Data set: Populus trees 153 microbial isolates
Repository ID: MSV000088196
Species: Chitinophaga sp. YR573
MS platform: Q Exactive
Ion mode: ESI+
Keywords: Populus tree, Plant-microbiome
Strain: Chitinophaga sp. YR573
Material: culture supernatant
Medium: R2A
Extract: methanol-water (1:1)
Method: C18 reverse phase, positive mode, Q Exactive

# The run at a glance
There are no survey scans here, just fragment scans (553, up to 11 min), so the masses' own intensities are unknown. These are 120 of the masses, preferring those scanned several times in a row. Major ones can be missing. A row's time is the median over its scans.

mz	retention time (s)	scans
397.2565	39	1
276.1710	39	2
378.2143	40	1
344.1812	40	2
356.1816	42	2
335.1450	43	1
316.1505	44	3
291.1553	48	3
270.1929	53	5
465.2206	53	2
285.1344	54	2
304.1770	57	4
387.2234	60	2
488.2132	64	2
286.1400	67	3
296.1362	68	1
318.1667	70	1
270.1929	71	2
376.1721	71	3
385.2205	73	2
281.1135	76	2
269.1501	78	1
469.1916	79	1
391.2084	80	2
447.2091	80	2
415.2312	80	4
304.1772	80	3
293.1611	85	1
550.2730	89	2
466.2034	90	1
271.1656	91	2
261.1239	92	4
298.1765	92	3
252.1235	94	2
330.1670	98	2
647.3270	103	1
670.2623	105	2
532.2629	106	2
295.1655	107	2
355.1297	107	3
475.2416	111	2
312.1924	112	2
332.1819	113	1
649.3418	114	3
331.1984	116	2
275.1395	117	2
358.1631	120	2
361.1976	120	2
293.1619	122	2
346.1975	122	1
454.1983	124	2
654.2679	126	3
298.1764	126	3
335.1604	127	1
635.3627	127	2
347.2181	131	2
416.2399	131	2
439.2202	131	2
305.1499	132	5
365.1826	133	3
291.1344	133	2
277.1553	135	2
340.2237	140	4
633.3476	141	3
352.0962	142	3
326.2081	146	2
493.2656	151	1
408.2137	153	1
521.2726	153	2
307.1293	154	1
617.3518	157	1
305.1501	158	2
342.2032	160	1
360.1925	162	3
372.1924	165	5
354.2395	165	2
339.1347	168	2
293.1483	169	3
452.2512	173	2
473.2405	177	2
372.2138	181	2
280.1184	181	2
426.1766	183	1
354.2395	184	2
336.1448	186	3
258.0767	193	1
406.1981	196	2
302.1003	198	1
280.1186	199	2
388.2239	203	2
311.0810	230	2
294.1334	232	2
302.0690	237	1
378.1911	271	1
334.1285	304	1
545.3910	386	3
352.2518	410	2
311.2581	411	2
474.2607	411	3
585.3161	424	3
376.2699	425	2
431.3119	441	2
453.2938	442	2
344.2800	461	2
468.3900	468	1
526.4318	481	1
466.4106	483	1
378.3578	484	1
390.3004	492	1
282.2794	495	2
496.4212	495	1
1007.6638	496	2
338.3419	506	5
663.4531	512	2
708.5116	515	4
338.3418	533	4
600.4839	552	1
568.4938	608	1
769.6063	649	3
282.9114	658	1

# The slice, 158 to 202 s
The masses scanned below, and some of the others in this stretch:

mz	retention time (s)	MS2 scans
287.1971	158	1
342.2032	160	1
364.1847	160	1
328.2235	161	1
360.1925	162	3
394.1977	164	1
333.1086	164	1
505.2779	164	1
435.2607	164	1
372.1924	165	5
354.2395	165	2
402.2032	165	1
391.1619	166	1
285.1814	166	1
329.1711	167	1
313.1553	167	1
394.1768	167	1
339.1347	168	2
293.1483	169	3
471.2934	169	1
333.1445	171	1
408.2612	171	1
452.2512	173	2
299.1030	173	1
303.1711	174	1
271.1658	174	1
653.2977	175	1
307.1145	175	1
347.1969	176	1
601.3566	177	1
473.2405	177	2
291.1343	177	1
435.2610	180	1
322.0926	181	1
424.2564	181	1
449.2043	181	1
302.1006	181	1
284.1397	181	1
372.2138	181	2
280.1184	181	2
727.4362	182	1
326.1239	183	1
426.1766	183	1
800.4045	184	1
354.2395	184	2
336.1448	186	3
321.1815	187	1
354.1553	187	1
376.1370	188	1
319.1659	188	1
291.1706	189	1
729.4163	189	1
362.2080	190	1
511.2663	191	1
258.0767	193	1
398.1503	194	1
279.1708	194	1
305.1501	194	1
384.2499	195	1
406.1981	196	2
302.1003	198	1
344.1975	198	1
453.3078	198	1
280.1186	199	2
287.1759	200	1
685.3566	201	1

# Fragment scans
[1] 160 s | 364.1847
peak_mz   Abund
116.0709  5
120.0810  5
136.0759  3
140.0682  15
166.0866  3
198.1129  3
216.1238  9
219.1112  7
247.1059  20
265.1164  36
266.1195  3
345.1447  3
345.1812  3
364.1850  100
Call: Ion C16H27N3NaO5+, likely [M+Na]+ of C16H27N3O5; structure open. (p = 0.91).
Assigned peaks:
116.0709 C5H10NO2+
136.0759 C8H10NO+
140.0682 C5H11NNaO2+
166.0866 C9H12NO2+
198.1129 C10H16NO3+
216.1238 C10H18NO4+
219.1112 C10H16N2NaO2+
247.1059 C11H16N2NaO3+
265.1164 C11H18N2NaO4+
364.1850 C16H27N3NaO5+ (precursor)

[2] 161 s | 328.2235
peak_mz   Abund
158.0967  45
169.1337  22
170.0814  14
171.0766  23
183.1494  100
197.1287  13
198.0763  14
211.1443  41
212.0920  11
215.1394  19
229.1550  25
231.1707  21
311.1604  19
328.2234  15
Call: Ion C16H30N3O4+, likely [M+H]+ of C16H29N3O4; structure open. (p = 0.91).
Chance of each structure for C16H29N3O4 [M+H]+:
0.19 Diprotin B, CC(C)CC(NC(=O)C1CCCN1C(=O)C(N)C(C)C)C(=O)O
0.09 CCC(C)C(NC(=O)C1CCCN1C(=O)C(N)C(C)C)C(=O)O
0.72 something else
Assigned peaks:
158.0967 C11H12N+
169.1337 C9H17N2O+
170.0814 C8H12NO3+
171.0766 C7H11N2O3+
183.1494 C10H19N2O+
197.1287 C10H17N2O2+
198.0763 C9H12NO4+
211.1443 C11H19N2O2+
212.0920 C10H14NO4+
215.1394 C10H19N2O3+
229.1550 C11H21N2O3+
231.1707 C11H23N2O3+
328.2234 C16H30N3O4+ (precursor)

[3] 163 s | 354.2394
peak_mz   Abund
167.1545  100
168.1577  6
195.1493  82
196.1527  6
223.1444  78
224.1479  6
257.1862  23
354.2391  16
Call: Ion C18H32N3O4+, likely [M+H]+ of C18H31N3O4; structure open. (p = 0.92).
Assigned peaks:
167.1545 C10H19N2+
195.1493 C11H19N2O+
223.1444 C12H19N2O2+
257.1862 C13H25N2O3+
354.2391 C18H32N3O4+ (precursor)

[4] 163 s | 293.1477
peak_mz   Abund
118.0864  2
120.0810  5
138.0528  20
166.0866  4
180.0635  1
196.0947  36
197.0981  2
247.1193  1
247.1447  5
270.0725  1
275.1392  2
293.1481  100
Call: Ion C13H22N2NaO4+, likely [M+Na]+ of C13H22N2O4; structure open. Another ion of the same compound would help confirm this. (p = 0.92).
Assigned peaks:
118.0864 C5H12NO2+
138.0528 C5H9NNaO2+
166.0866 C9H12NO2+
196.0947 C8H15NNaO3+
293.1481 C13H22N2NaO4+ (precursor)

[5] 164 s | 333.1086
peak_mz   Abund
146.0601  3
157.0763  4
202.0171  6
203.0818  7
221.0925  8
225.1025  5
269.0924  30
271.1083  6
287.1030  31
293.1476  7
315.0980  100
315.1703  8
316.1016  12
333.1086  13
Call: Ion C16H17N2O6+, likely [M+H]+ of C16H16N2O6; structure open. (p = 0.86).
Chance of each structure for C16H16N2O6 [M+H]+:
0.07 O=C(O)CCC(=O)C(=O)NC(Cc1c[nH]c2ccccc12)C(=O)O (in silico)
0.04 O=C(O)CCC1(C(=O)O)NC(C(=O)O)Cc2c1[nH]c1ccccc21
0.89 something else
Assigned peaks:
157.0763 C10H9N2+
203.0818 C11H11N2O2+
221.0925 C11H13N2O3+
225.1025 C14H13N2O+
269.0924 C15H13N2O3+
271.1083 C15H15N2O3+
287.1030 C15H15N2O4+
315.0980 C16H15N2O5+
333.1086 C16H17N2O6+ (precursor)

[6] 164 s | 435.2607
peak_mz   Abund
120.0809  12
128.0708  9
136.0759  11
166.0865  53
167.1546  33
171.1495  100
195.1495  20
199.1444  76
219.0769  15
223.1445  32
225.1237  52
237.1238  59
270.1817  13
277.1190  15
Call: Ion C22H35N4O5+, likely [M+H]+ of C22H34N4O5; structure open. (p = 0.96).
Chance of each structure for C22H34N4O5 [M+H]+:
0.10 CC(NC(=O)C(NC(=O)C(N)C(C)C)C(C)C)C(=O)NC(Cc1ccccc1)C(=O)O (in silico)
0.90 something else
Assigned peaks:
128.0708 C6H10NO2+
136.0759 C8H10NO+
166.0865 C9H12NO2+
167.1546 C10H19N2+
171.1495 C9H19N2O+
195.1495 C11H19N2O+
199.1444 C10H19N2O2+
219.0769 C11H11N2O3+
223.1445 C12H19N2O2+
225.1237 C11H17N2O3+
237.1238 C12H17N2O3+
270.1817 C13H24N3O3+
277.1190 C14H17N2O4+

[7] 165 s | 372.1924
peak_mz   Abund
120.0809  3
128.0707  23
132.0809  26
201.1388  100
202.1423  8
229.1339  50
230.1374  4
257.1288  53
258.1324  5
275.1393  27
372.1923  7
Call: Ion C20H26N3O4+, likely [M+H]+ of C20H25N3O4; structure open. (p = 0.98).
Assigned peaks:
128.0707 C6H10NO2+
132.0809 C9H10N+
201.1388 C13H17N2+
229.1339 C14H17N2O+
257.1288 C15H17N2O2+
275.1393 C15H19N2O3+
372.1923 C20H26N3O4+ (precursor)

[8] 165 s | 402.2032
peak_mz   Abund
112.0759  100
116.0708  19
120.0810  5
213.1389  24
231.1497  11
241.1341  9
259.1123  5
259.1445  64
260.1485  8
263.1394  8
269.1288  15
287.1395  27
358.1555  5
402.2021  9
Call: Ion C21H28N3O5+, likely [M+H]+ of C21H27N3O5; structure open. (p = 0.95).
Assigned peaks:
112.0759 C6H10NO+
116.0708 C5H10NO2+
213.1389 C14H17N2+
231.1497 C14H19N2O+
241.1341 C15H17N2O+
259.1123 C19H15O+
259.1445 C15H19N2O2+
263.1394 C14H19N2O3+
269.1288 C16H17N2O2+
287.1395 C16H19N2O3+
402.2021 C21H28N3O5+ (precursor)

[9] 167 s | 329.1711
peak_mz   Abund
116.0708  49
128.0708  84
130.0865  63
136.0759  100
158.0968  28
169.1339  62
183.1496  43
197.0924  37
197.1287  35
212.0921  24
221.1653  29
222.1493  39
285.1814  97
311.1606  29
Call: Ion C15H25N2O6+, likely [M+H]+ of C15H24N2O6; structure open. (p = 0.89).
Assigned peaks:
116.0708 C5H10NO2+
128.0708 C6H10NO2+
130.0865 C6H12NO2+
136.0759 C8H10NO+
158.0968 C11H12N+
169.1339 C9H17N2O+
183.1496 C10H19N2O+
197.0924 C9H13N2O3+
197.1287 C10H17N2O2+
212.0921 C10H14NO4+
221.1653 C13H21N2O+
222.1493 C13H20NO2+
285.1814 C14H25N2O4+
311.1606 C15H23N2O5+

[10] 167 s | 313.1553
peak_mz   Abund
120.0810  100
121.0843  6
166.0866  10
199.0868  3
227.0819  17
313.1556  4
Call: Phe-Phe, NC(Cc1ccccc1)C(=O)NC(Cc1ccccc1)C(=O)O or a close isomer (C18H20N2O3, [M+H]+). (p = 0.94).
Assigned peaks:
166.0866 C9H12NO2+
227.0819 C13H11N2O2+
313.1556 C18H21N2O3+ (precursor)

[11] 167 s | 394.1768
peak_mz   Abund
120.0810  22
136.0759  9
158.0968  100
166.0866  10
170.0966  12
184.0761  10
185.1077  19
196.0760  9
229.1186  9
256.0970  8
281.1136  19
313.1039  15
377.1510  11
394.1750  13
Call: Ion C22H24N3O4+, likely [M+H]+ of C22H23N3O4; structure open. (p = 0.97).
Chance of each structure for C22H23N3O4 [M+H]+:
0.16 CC1NC(C(=O)NC(Cc2ccc(O)cc2)C(=O)O)Cc2c1[nH]c1ccccc21 (in silico)
0.84 something else
Assigned peaks:
136.0759 C8H10NO+
158.0968 C11H12N+
166.0866 C9H12NO2+
170.0966 C12H12N+
184.0761 C12H10NO+
185.1077 C12H13N2+
196.0760 C13H10NO+
229.1186 C10H17N2O4+
256.0970 C15H14NO3+
377.1510 C22H21N2O4+
394.1750 C22H24N3O4+ (precursor)

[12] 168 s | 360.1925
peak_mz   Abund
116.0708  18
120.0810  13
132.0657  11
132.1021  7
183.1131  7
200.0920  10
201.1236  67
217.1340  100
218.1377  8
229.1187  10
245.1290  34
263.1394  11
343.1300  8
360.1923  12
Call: Ion C19H26N3O4+, likely [M+H]+ of C19H25N3O4; structure open. (p = 0.94). Likely class: Polypeptides.
Chance of each structure for C19H25N3O4 [M+H]+:
0.46 Pro-Phe-Pro, O=C(NC(Cc1ccccc1)C(=O)N1CCCC1C(=O)O)C1CCCN1
0.19 Phe-Pro-Pro, NC(Cc1ccccc1)C(=O)N1CCCC1C(=O)N1CCCC1C(=O)O
0.35 something else
Assigned peaks:
116.0708 C5H10NO2+
132.0657 C5H10NO3+
132.1021 C6H14NO2+
183.1131 C9H15N2O2+
200.0920 C9H14NO4+
201.1236 C9H17N2O3+
217.1340 C13H17N2O+
229.1187 C10H17N2O4+
245.1290 C14H17N2O2+
263.1394 C14H19N2O3+
360.1923 C19H26N3O4+ (precursor)

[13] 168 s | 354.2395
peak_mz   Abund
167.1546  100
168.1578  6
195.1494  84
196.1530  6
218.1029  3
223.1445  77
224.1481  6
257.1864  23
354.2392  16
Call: Ion C18H32N3O4+, likely [M+H]+ of C18H31N3O4; structure open. (p = 0.92).
Assigned peaks:
167.1546 C10H19N2+
195.1494 C11H19N2O+
223.1445 C12H19N2O2+
257.1864 C13H25N2O3+
354.2392 C18H32N3O4+ (precursor)

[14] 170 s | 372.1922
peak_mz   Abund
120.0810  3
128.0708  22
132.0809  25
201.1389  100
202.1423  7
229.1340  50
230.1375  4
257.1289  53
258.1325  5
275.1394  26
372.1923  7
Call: Ion C20H26N3O4+, likely [M+H]+ of C20H25N3O4; structure open. (p = 0.98).
Assigned peaks:
128.0708 C6H10NO2+
132.0809 C9H10N+
201.1389 C13H17N2+
229.1340 C14H17N2O+
257.1289 C15H17N2O2+
275.1394 C15H19N2O3+
372.1923 C20H26N3O4+ (precursor)

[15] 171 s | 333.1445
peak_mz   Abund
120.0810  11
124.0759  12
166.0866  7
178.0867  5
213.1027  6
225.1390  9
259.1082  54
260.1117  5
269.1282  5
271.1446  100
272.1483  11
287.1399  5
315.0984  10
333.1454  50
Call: Ion C17H21N2O5+, likely [M+H]+ of C17H20N2O5; structure open. (p = 0.85).
Assigned peaks:
124.0759 C7H10NO+
166.0866 C9H12NO2+
178.0867 C10H12NO2+
213.1027 C13H13N2O+
225.1390 C15H17N2+
259.1082 C14H15N2O3+
269.1282 C16H17N2O2+
271.1446 C16H19N2O2+
287.1399 C16H19N2O3+
333.1454 C17H21N2O5+ (precursor)

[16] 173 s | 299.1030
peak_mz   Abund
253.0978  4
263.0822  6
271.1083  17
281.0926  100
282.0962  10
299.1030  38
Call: Ion C16H15N2O4+, likely [M+H]+ of C16H14N2O4; structure open. (p = 0.95).
Chance of each structure for C16H14N2O4 [M+H]+:
0.17 O=C(O)CCCc1nc(C(=O)O)cc2c1[nH]c1ccccc12 (in silico)
0.83 something else
Assigned peaks:
263.0822 C16H11N2O2+
271.1083 C15H15N2O3+
281.0926 C16H13N2O3+
299.1030 C16H15N2O4+ (precursor)

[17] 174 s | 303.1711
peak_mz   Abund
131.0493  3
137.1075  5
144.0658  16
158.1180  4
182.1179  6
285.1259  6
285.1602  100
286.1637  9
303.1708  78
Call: Ion C17H23N2O3+, likely [M+H]+ of C17H22N2O3; structure open. (p = 0.80).
Assigned peaks:
137.1075 C8H13N2+
144.0658 C6H10NO3+
182.1179 C10H16NO2+
285.1602 C17H21N2O2+
303.1708 C17H23N2O3+ (precursor)

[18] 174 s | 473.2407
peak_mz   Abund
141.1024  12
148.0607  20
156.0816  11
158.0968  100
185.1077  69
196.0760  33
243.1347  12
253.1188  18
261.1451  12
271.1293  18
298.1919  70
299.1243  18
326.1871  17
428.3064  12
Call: Ion C24H33N4O6+, likely [M+H]+ of C24H32N4O6; structure open. (p = 0.98).
Assigned peaks:
141.1024 C7H13N2O+
148.0607 C5H10NO4+
156.0816 C11H10N+
158.0968 C11H12N+
185.1077 C12H13N2+
196.0760 C13H10NO+
243.1347 C11H19N2O4+
253.1188 C12H17N2O4+
261.1451 C11H21N2O5+
271.1293 C12H19N2O5+
298.1919 C18H24N3O+
299.1243 C13H19N2O6+
326.1871 C19H24N3O2+

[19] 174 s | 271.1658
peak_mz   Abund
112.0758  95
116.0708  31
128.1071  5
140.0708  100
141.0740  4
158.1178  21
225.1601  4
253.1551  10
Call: Ion C13H23N2O4+, likely [M+H]+ of C13H22N2O4; structure open. (p = 0.99).
Assigned peaks:
112.0758 C6H10NO+
116.0708 C5H10NO2+
128.1071 C7H14NO+
140.0708 C7H10NO2+
158.1178 C8H16NO2+
225.1601 C12H21N2O2+
253.1551 C13H21N2O3+

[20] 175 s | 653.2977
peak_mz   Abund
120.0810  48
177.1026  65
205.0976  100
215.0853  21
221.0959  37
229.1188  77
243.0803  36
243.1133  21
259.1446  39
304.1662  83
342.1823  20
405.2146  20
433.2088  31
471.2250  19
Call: Ion C29H45N6O9S+, likely [M+H]+ of C29H44N6O9S; structure open. (p = 0.99). Likely class: Carboxylic acids and derivatives.
Assigned peaks:
177.1026 C10H13N2O+
205.0976 C11H13N2O2+
229.1188 C10H17N2O4+
259.1446 C15H19N2O2+
304.1662 C16H22N3O3+

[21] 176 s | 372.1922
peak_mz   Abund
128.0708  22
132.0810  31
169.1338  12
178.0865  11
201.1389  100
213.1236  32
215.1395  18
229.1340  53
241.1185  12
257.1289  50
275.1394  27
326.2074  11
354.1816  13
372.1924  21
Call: Tentative composition C20H26N3O4+. (p = 0.53).
Assigned peaks:
128.0708 C6H10NO2+
132.0810 C9H10N+
169.1338 C9H17N2O+
178.0865 C10H12NO2+
201.1389 C13H17N2+
213.1236 C10H17N2O3+
215.1395 C10H19N2O3+
229.1340 C14H17N2O+
241.1185 C11H17N2O4+
257.1289 C15H17N2O2+
275.1394 C15H19N2O3+
354.1816 C20H24N3O3+
372.1924 C20H26N3O4+ (precursor)

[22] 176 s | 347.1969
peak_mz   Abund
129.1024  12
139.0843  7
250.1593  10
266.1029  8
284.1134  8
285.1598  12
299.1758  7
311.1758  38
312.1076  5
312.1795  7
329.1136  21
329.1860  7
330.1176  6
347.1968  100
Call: Tentative composition C19H27N2O4+. (p = 0.65).
Assigned peaks:
129.1024 C6H13N2O+
250.1593 C18H20N+
285.1598 C17H21N2O2+
299.1758 C18H23N2O2+
311.1758 C19H23N2O2+
329.1860 C19H25N2O3+
347.1968 C19H27N2O4+ (precursor)

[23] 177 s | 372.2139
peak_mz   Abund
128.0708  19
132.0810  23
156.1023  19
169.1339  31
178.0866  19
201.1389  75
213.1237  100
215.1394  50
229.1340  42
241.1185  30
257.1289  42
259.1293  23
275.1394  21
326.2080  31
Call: Ion C17H30N3O6+, likely [M+H]+ of C17H29N3O6; structure open. (p = 0.97).
Assigned peaks:
128.0708 C6H10NO2+
132.0810 C9H10N+
156.1023 C8H14NO2+
169.1339 C9H17N2O+
178.0866 C10H12NO2+
201.1389 C13H17N2+
213.1237 C10H17N2O3+
215.1394 C10H19N2O3+
229.1340 C14H17N2O+
241.1185 C11H17N2O4+
257.1289 C15H17N2O2+
259.1293 C11H19N2O5+
275.1394 C15H19N2O3+
326.2080 C16H28N3O4+

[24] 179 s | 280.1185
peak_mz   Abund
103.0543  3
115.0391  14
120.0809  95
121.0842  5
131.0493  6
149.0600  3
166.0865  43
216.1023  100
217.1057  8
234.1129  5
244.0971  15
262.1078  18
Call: Ion C14H18NO5+, likely [M+H]+ of C14H17NO5; structure open. (p = 1.00).
Chance of each structure for C14H17NO5 [M+H]+:
0.14 5-[[(1S)-1-carboxy-2-phenylethyl]amino]-5-oxopentanoic acid, O=C(O)CCCC(=O)NC(Cc1ccccc1)C(=O)O
0.04 CC(CC(=O)NC(Cc1ccccc1)C(=O)O)C(=O)O (in silico)
0.04 CC(CC(=O)O)C(=O)NC(Cc1ccccc1)C(=O)O (in silico)
0.78 something else
Assigned peaks:
115.0391 C5H7O3+
131.0493 C9H7O+
166.0865 C9H12NO2+
216.1023 C13H14NO2+
234.1129 C13H16NO3+
244.0971 C14H14NO3+
262.1078 C14H16NO4+

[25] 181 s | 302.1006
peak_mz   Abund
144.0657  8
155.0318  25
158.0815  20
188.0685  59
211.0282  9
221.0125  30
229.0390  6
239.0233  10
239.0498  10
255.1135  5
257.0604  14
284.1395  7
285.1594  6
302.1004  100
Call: Elutes with scan 24, and the two masses fit one molecule, C14H17NO5, as [M+H]+ there and [M+Na]+ here. That would make the ion C14H17NNaO5+.
Assigned peaks:
144.0657 C6H10NO3+
155.0318 C5H8NaO4+
158.0815 C7H12NO3+
188.0685 C9H11NNaO2+
302.1004 C14H17NNaO5+ (precursor)

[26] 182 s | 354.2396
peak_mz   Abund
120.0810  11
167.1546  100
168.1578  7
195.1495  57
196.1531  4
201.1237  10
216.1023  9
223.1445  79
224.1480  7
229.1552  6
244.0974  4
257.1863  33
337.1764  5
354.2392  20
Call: Ion C18H32N3O4+, likely [M+H]+ of C18H31N3O4; structure open. (p = 0.91).
Assigned peaks:
167.1546 C10H19N2+
195.1495 C11H19N2O+
201.1237 C9H17N2O3+
223.1445 C12H19N2O2+
229.1552 C11H21N2O3+
257.1863 C13H25N2O3+
354.2392 C18H32N3O4+ (precursor)

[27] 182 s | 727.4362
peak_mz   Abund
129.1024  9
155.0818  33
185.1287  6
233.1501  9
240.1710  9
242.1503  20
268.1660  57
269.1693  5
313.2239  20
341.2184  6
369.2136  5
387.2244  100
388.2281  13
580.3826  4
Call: Low-mass fragments fit 155.0818 C7H11N2O2+, 129.1024 C6H13N2O+. No formula scored well. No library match.

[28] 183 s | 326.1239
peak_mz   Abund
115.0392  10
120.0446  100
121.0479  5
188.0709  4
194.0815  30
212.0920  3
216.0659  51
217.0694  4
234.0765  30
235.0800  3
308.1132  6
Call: Ion C15H20NO7+, likely [M+H]+ of C15H19NO7; structure open. (p = 1.00).
Chance of each structure for C15H19NO7 [M+H]+:
0.21 O=C(O)CCCC(=O)Nc1ccccc1C(=O)OCC(O)CO (in silico)
0.79 something else
Assigned peaks:
115.0392 C5H7O3+
120.0446 C7H6NO+
194.0815 C10H12NO3+
216.0659 C12H10NO3+
234.0765 C12H12NO4+
308.1132 C15H18NO6+

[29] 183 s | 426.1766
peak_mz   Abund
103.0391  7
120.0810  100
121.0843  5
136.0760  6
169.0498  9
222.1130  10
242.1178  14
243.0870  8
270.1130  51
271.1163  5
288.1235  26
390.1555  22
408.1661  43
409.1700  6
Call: Ion C20H28NO9+, likely [M+H]+ of C20H27NO9; structure open. (p = 0.98).
Assigned peaks:
103.0391 C4H7O3+
136.0760 C8H10NO+
169.0498 C8H9O4+
222.1130 C12H16NO3+
242.1178 C15H16NO2+
243.0870 C11H15O6+
288.1235 C16H18NO4+
390.1555 C20H24NO7+
408.1661 C20H26NO8+

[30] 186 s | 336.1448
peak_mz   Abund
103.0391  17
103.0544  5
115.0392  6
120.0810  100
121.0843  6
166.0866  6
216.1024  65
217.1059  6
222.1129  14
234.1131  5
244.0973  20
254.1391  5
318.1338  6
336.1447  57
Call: Ion formula C17H22NO6+; adduct and structure open. (p = 0.97).
Assigned peaks:
103.0391 C4H7O3+
103.0544 C8H7+
115.0392 C5H7O3+
166.0866 C9H12NO2+
216.1024 C13H14NO2+
222.1129 C12H16NO3+
234.1131 C13H16NO3+
244.0973 C14H14NO3+
254.1391 C13H20NO4+
318.1338 C17H20NO5+
336.1447 C17H22NO6+ (precursor)

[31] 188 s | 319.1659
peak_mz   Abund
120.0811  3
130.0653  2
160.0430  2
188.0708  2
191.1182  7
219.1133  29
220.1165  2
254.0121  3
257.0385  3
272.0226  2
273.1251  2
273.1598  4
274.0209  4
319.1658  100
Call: Tentative composition C17H23N2O4+. (p = 0.63).
Assigned peaks:
130.0653 C9H8N+
188.0708 C11H10NO2+
191.1182 C11H15N2O+
219.1133 C12H15N2O2+
273.1598 C16H21N2O2+
319.1658 C17H23N2O4+ (precursor)

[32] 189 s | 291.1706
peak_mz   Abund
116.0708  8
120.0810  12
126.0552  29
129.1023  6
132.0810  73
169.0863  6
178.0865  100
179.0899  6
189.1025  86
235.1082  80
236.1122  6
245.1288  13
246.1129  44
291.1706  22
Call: Ion C16H23N2O3+, likely [M+H]+ of C16H22N2O3; structure open. (p = 0.86).
Assigned peaks:
116.0708 C5H10NO2+
126.0552 C6H8NO2+
129.1023 C6H13N2O+
132.0810 C9H10N+
169.0863 C9H13O3+
178.0865 C10H12NO2+
189.1025 C11H13N2O+
235.1082 C12H15N2O3+
245.1288 C14H17N2O2+
246.1129 C14H16NO3+
291.1706 C16H23N2O3+ (precursor)

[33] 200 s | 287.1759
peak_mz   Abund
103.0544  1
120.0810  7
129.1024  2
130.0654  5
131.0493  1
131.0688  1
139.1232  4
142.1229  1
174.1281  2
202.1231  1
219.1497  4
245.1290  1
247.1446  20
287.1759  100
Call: Ion formula C17H23N2O2+; adduct and structure open. (p = 0.96).
Assigned peaks:
103.0544 C8H7+
129.1024 C6H13N2O+
130.0654 C9H8N+
139.1232 C8H15N2+
174.1281 C12H16N+
202.1231 C13H16NO+
219.1497 C13H19N2O+
247.1446 C14H19N2O2+
287.1759 C17H23N2O2+ (precursor)

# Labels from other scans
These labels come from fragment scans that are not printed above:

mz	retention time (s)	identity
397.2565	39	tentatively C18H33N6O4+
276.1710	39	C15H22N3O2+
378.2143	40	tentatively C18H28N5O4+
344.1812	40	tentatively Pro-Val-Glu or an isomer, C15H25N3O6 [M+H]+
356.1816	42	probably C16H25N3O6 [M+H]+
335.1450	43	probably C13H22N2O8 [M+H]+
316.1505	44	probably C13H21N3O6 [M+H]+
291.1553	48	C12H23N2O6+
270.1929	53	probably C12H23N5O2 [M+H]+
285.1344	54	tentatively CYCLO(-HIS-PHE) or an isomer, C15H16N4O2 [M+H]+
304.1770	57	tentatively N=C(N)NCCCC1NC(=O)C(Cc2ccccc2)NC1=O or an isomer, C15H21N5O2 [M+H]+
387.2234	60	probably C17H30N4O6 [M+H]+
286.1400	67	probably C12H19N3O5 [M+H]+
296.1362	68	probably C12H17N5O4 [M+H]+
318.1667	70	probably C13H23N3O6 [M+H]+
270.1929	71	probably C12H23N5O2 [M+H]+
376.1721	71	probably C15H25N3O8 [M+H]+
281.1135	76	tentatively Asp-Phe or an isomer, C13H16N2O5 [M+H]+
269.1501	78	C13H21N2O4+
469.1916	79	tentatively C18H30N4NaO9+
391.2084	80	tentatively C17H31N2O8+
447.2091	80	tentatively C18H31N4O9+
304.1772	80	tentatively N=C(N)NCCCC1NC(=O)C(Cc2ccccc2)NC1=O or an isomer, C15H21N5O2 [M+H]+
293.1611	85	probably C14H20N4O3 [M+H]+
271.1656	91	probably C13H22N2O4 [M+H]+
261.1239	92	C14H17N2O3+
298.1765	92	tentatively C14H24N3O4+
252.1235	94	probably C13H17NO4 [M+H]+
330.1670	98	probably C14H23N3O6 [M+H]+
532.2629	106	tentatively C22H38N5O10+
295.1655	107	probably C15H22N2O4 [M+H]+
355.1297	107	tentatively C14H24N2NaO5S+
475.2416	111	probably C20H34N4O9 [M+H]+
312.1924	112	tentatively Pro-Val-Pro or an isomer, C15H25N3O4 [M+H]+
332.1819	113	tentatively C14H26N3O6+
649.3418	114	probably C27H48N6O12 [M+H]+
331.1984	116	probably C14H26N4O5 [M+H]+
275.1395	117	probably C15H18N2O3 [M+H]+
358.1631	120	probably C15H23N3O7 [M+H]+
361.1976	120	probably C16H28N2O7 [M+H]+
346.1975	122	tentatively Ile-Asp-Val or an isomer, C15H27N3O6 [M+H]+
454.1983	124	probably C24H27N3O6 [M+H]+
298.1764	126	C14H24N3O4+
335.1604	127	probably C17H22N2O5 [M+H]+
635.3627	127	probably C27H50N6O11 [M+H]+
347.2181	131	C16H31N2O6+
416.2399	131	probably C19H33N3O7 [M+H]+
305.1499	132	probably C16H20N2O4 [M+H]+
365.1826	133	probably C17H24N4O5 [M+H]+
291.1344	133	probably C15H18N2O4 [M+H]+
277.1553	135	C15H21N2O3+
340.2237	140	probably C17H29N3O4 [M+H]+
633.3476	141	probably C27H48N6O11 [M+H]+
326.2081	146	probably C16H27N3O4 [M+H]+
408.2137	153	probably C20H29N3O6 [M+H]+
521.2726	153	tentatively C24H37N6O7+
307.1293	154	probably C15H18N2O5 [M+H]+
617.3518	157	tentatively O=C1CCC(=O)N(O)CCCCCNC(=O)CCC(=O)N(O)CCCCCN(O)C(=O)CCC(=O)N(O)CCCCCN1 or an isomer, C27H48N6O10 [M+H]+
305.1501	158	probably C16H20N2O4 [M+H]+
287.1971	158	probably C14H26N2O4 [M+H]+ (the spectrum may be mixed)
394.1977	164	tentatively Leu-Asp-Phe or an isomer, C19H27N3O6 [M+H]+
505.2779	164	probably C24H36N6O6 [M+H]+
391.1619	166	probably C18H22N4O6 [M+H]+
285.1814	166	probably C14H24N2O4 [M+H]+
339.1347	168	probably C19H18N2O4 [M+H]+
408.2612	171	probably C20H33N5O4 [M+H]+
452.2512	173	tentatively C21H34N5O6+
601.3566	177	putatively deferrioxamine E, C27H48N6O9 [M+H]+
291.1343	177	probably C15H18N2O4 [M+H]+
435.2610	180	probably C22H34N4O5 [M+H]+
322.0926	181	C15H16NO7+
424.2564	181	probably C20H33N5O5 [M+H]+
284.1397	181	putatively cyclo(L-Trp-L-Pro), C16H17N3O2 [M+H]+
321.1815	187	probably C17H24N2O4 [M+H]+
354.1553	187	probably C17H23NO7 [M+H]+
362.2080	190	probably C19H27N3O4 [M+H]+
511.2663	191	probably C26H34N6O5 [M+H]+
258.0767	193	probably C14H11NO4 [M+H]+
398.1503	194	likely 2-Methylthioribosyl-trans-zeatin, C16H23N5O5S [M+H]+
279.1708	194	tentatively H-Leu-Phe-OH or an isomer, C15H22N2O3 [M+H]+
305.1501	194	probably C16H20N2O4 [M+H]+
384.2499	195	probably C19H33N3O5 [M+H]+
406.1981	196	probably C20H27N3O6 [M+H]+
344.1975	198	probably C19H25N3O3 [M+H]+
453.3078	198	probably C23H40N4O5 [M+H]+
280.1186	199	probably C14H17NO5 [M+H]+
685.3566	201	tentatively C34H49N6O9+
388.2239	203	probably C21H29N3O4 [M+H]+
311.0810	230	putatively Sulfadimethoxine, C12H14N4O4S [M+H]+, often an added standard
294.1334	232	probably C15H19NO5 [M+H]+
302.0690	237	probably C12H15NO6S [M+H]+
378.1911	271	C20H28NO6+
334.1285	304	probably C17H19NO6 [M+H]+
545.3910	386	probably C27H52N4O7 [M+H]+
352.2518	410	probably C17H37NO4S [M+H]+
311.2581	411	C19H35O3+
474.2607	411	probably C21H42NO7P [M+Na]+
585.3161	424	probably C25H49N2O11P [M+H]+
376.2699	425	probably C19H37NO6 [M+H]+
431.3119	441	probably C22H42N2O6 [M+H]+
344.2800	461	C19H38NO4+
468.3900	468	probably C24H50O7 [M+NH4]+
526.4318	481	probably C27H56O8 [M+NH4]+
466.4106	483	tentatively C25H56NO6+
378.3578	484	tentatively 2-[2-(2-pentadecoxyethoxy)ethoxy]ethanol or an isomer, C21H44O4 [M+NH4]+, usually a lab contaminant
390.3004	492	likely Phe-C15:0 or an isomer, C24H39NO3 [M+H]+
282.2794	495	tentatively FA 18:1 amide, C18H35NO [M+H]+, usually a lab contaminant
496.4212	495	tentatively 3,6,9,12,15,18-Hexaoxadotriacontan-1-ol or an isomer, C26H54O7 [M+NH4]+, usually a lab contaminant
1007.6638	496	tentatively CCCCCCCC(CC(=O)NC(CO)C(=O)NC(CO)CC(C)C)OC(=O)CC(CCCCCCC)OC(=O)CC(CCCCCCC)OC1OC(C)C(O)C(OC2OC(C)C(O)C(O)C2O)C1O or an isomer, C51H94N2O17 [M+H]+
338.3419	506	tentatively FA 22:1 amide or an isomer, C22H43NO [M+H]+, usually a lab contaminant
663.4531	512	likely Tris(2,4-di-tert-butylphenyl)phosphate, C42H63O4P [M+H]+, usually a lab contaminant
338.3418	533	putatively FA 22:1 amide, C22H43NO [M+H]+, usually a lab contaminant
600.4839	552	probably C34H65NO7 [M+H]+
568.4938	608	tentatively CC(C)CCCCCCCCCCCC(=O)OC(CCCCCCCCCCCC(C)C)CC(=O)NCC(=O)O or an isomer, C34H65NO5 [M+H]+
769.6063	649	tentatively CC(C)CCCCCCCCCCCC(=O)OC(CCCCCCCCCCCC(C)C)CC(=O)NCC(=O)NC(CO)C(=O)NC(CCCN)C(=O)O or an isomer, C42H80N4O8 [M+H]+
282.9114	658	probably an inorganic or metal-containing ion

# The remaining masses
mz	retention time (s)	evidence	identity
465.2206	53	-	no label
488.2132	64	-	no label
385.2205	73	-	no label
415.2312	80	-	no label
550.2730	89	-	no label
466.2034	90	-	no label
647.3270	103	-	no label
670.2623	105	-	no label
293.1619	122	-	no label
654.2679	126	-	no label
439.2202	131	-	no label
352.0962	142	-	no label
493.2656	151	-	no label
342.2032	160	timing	probably [M+H]+ of the molecule that gives 364.1847 (C16H27N3O5)
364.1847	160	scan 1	probably C16H27N3O5 [M+Na]+
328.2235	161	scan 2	probably C16H29N3O4 [M+H]+
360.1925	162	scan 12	probably C19H25N3O4 [M+H]+
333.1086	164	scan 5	probably C16H16N2O6 [M+H]+
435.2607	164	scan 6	probably C22H34N4O5 [M+H]+
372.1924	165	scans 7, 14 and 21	probably C20H25N3O4 [M+H]+
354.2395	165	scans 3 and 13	probably C18H31N3O4 [M+H]+
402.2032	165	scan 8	probably C21H27N3O5 [M+H]+
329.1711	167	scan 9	probably C15H24N2O6 [M+H]+
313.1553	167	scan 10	Phe-Phe or an isomer, C18H20N2O3 [M+H]+
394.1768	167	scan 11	probably C22H23N3O4 [M+H]+
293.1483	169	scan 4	probably C13H22N2O4 [M+Na]+
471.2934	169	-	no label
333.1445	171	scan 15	probably C17H20N2O5 [M+H]+
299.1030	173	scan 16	probably C16H14N2O4 [M+H]+
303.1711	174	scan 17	probably C17H22N2O3 [M+H]+
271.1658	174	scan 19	probably C13H22N2O4 [M+H]+
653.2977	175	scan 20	probably C29H44N6O9S [M+H]+
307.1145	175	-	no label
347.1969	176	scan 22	tentatively C19H27N2O4+
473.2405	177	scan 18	probably C24H32N4O6 [M+H]+
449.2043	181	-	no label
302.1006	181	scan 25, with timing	probably [M+Na]+ of the molecule that gives 280.1184 (C14H17NO5)
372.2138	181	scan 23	probably C17H29N3O6 [M+H]+
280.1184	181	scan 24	probably C14H17NO5 [M+H]+
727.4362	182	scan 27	no label
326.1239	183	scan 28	probably C15H19NO7 [M+H]+
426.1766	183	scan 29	probably C20H27NO9 [M+H]+
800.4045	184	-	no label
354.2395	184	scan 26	probably C18H31N3O4 [M+H]+
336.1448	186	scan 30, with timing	probably [M+H-H2O]+ of the molecule that gives 354.1553 (C17H23NO7)
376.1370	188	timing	probably [M+Na]+ of the molecule that gives 354.1553 (C17H23NO7)
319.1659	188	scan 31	tentatively C17H23N2O4+
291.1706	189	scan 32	probably C16H22N2O3 [M+H]+
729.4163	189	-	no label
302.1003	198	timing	probably [M+Na]+ of the molecule that gives 280.1186 (C14H17NO5)
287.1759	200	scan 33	C17H23N2O2+
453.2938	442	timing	probably [M+Na]+ of the molecule that gives 431.3119 (C22H42N2O6)
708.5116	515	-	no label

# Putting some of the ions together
- At 160 s, 2 masses probably come from one molecule, C16H27N3O5: 364.1847 [M+Na]+ and 342.2032 [M+H]+.
- At 181 s, 2 masses probably come from one molecule, C14H17NO5: 280.1184 [M+H]+ and 302.1006 [M+Na]+.
- At 187 s, 3 masses probably come from one molecule, C17H23NO7: 354.1553 [M+H]+, 376.1370 [M+Na]+ and 336.1448 [M+H-H2O]+.
- At 199 s, 2 masses probably come from one molecule, C14H17NO5: 280.1186 [M+H]+ and 302.1003 [M+Na]+.
- At 441 s, 2 masses probably come from one molecule, C22H42N2O6: 431.3119 [M+H]+ and 453.2938 [M+Na]+.